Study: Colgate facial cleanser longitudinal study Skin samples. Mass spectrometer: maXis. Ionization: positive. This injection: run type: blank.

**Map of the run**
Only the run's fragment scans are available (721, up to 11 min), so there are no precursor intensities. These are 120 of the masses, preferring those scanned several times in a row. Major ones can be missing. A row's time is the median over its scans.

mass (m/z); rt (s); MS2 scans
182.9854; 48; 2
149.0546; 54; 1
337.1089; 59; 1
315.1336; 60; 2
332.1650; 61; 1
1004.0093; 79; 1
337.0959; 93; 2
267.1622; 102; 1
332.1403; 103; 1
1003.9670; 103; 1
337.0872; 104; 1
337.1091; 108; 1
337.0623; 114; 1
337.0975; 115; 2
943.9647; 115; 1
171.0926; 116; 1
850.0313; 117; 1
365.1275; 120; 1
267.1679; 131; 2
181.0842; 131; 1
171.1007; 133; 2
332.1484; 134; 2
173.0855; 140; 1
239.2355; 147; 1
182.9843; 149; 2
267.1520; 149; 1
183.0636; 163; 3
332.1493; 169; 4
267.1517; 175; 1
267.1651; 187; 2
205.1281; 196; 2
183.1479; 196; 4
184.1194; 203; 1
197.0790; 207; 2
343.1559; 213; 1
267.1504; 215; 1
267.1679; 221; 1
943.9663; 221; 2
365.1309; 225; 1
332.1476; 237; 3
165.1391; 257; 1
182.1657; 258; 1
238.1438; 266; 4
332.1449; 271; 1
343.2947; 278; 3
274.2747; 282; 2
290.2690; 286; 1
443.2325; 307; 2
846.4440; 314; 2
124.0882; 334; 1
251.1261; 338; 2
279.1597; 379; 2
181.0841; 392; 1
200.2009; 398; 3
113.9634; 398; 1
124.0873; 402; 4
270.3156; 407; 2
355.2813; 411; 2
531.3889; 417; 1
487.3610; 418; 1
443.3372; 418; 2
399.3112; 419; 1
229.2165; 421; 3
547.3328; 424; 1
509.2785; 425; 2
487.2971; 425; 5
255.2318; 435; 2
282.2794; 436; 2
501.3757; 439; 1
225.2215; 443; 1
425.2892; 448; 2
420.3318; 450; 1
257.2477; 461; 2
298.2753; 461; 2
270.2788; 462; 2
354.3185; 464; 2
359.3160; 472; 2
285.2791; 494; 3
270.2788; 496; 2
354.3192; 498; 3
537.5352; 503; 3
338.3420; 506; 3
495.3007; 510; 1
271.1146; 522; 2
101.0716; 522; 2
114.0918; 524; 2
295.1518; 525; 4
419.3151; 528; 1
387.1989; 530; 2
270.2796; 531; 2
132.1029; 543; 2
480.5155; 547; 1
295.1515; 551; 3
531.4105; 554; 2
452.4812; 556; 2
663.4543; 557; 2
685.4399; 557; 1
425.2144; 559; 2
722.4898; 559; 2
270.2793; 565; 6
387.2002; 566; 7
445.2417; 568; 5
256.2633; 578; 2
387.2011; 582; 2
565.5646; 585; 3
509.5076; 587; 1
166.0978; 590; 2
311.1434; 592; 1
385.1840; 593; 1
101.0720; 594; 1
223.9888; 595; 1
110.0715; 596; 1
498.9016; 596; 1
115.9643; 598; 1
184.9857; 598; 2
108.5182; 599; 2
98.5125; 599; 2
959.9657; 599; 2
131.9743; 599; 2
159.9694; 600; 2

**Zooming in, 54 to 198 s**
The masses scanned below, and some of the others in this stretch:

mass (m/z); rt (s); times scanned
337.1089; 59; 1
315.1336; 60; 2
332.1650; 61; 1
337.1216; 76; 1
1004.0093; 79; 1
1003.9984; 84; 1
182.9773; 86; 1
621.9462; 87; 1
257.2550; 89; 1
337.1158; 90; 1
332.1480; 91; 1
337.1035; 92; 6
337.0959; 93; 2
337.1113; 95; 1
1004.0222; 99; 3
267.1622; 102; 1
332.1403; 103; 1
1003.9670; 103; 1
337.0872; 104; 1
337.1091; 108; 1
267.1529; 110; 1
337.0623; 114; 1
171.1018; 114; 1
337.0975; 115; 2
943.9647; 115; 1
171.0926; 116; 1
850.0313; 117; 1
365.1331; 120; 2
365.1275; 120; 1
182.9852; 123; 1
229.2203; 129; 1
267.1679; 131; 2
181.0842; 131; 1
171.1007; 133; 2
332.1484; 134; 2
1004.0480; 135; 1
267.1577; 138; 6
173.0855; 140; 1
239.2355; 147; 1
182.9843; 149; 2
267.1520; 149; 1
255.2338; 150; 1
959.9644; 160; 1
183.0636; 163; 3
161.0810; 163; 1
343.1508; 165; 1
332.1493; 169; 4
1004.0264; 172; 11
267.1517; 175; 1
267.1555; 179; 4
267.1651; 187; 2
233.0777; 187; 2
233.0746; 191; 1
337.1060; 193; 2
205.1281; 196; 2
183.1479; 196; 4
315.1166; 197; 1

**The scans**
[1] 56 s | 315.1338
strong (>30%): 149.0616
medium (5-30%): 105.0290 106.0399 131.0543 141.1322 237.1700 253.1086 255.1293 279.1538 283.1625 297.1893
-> Best ion formula, uncertain: C17H19N2O4+. Some main peaks are unassigned, so the spectrum may be mixed.

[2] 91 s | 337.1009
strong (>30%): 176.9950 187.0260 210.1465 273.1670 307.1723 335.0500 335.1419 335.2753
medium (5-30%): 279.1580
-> Best ion formula, uncertain: C18H18NaO5+. This ion alone may not settle the call.

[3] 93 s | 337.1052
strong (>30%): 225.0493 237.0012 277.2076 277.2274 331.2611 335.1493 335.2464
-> The ion is C18H18NaO5+. This ion alone may not settle the call.

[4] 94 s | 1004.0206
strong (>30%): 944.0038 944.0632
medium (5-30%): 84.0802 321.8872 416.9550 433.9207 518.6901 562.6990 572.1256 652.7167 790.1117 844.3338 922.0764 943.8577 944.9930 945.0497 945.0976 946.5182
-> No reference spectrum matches. No confident formula. Losses from the precursor: C2H4O2 to 944.0038. Low-mass fragments fit 84.0802 C5H10N+. Possible markers: 84.0802 (lysine or pipecolate immonium).

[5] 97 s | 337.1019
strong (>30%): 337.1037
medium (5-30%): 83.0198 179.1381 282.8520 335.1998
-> Best ion formula, uncertain: C18H18NaO5+. This ion alone may not settle the call.

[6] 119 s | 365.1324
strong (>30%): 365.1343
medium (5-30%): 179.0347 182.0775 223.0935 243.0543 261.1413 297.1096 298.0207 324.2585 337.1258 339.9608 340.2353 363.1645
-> Best ion formula, uncertain: C20H22NaO5+. This ion alone may not settle the call.

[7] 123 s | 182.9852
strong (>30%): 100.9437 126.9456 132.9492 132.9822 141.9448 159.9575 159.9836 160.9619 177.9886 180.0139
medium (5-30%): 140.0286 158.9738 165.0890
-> Reads as inorganic or metal-containing ion. This scan alone may not settle the call.

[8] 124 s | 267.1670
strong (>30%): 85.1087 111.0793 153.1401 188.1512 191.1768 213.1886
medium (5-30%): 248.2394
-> The ion is C12H24N2NaO3+. This ion alone may not settle the call.

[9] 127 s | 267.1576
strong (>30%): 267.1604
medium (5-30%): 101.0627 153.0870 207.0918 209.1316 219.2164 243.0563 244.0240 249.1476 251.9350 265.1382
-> Best ion formula, uncertain: C15H23O4+. This scan alone may not settle the call.

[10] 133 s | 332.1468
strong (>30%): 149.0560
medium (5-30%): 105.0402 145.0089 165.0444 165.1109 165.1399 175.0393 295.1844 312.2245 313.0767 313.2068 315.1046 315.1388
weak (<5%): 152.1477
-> The ion is C18H22NO5+. This scan alone may not settle the call. Some main peaks are unassigned, so the spectrum may be mixed.

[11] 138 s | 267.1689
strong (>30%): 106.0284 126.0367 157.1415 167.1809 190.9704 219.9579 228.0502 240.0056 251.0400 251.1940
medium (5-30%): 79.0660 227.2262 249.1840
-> Best ion formula, uncertain: C12H24N2NaO3+. This ion alone may not settle the call.

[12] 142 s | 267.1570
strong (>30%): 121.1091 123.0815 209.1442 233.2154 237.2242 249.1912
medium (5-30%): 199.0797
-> Best ion formula, uncertain: C15H23O4+. This scan alone may not settle the call.

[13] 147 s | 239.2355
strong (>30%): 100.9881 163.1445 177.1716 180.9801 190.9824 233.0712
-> Best ion formula, uncertain: C16H31O+. This scan alone may not settle the call. Some main peaks are unassigned, so the spectrum may be mixed.

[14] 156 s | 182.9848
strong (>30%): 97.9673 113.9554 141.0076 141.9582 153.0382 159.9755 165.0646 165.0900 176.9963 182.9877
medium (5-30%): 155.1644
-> Reads as inorganic or metal-containing ion. This scan alone may not settle the call.

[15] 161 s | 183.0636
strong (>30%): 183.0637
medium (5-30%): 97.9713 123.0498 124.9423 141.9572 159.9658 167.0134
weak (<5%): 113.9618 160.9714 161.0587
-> Reads as inorganic or metal-containing ion.

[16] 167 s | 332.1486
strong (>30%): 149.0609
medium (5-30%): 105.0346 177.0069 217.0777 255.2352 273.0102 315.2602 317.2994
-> Best ion formula, uncertain: C18H22NO5+. This scan alone may not settle the call.

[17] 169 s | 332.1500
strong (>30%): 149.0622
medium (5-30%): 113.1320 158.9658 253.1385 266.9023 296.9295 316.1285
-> Best ion formula, uncertain: C18H22NO5+. This scan alone may not settle the call. Some main peaks are unassigned, so the spectrum may be mixed.

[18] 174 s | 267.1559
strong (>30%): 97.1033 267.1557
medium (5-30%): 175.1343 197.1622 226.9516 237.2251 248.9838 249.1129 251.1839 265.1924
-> The ion is C13H24NaO4+. This scan alone may not settle the call.

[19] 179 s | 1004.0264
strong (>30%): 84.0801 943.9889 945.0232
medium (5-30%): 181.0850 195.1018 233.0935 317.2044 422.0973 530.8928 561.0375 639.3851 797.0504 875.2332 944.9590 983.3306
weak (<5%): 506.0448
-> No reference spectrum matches. No confident formula. Losses from the precursor: C3H9N to 944.9590. Low-mass fragments fit 84.0801 C5H10N+. Possible markers: 84.0801 (lysine or pipecolate immonium).

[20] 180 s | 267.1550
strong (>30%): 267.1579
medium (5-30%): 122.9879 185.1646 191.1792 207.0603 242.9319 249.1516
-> Best ion formula, uncertain: C13H24NaO4+. This scan alone may not settle the call.

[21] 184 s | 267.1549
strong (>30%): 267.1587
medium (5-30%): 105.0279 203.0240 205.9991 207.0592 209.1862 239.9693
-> Best ion formula, uncertain: C13H24NaO4+. This scan alone may not settle the call.

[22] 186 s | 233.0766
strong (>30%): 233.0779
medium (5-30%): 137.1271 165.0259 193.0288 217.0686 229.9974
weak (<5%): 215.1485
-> Best ion formula, uncertain: C11H14NaO4+. This scan alone may not settle the call.

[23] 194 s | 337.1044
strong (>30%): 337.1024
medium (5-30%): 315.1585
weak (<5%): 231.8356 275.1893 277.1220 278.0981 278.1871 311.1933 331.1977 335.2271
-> Best ion formula, uncertain: C18H18NaO5+. This ion alone may not settle the call.

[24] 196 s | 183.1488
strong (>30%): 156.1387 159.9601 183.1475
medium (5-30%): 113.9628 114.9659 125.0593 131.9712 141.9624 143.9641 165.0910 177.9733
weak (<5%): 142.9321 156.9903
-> The ion is C10H19N2O+. This scan alone may not settle the call.

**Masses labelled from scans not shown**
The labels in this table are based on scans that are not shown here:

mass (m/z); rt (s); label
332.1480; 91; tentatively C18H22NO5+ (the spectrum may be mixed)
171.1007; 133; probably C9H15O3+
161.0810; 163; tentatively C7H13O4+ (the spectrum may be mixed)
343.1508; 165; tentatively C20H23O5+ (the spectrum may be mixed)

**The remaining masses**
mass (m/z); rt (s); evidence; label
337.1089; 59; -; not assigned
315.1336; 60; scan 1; tentatively C17H19N2O4+ (the spectrum may be mixed)
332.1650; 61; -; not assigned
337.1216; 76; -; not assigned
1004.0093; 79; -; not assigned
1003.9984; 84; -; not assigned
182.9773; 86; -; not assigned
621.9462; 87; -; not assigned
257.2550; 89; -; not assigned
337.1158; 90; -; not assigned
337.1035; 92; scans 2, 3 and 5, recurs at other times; tentatively C18H18NaO5+ (perhaps background, or a peak's tail)
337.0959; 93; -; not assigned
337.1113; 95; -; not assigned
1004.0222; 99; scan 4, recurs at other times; not assigned (perhaps background, or a peak's tail)
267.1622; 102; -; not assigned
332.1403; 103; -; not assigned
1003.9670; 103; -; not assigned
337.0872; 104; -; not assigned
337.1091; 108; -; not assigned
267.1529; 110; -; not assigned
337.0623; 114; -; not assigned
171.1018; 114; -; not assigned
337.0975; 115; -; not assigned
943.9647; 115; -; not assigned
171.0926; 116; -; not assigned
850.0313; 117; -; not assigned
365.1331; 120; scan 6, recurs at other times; tentatively C20H22NaO5+ (perhaps background, or a peak's tail)
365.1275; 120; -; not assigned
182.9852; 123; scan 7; probably an inorganic or metal-containing ion
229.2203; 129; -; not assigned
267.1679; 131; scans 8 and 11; probably C12H24N2NaO3+
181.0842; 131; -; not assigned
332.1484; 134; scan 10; probably C18H22NO5+ (the spectrum may be mixed)
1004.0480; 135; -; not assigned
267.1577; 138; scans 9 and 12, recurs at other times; tentatively C15H23O4+ (perhaps background, or a peak's tail)
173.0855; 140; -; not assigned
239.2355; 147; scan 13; tentatively C16H31O+ (the spectrum may be mixed)
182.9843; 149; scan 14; probably an inorganic or metal-containing ion
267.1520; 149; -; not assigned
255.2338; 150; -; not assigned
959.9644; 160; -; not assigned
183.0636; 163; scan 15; probably an inorganic or metal-containing ion
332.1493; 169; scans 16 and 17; tentatively C18H22NO5+
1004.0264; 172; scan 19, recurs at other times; not assigned (perhaps background, or a peak's tail)
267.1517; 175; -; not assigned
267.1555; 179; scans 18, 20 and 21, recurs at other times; probably C13H24NaO4+ (perhaps background, or a peak's tail)
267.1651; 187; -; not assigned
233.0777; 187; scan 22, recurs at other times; tentatively C11H14NaO4+ (perhaps background, or a peak's tail)
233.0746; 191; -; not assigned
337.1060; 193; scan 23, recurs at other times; tentatively C18H18NaO5+ (perhaps background, or a peak's tail)
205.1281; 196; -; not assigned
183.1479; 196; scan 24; probably C10H19N2O+
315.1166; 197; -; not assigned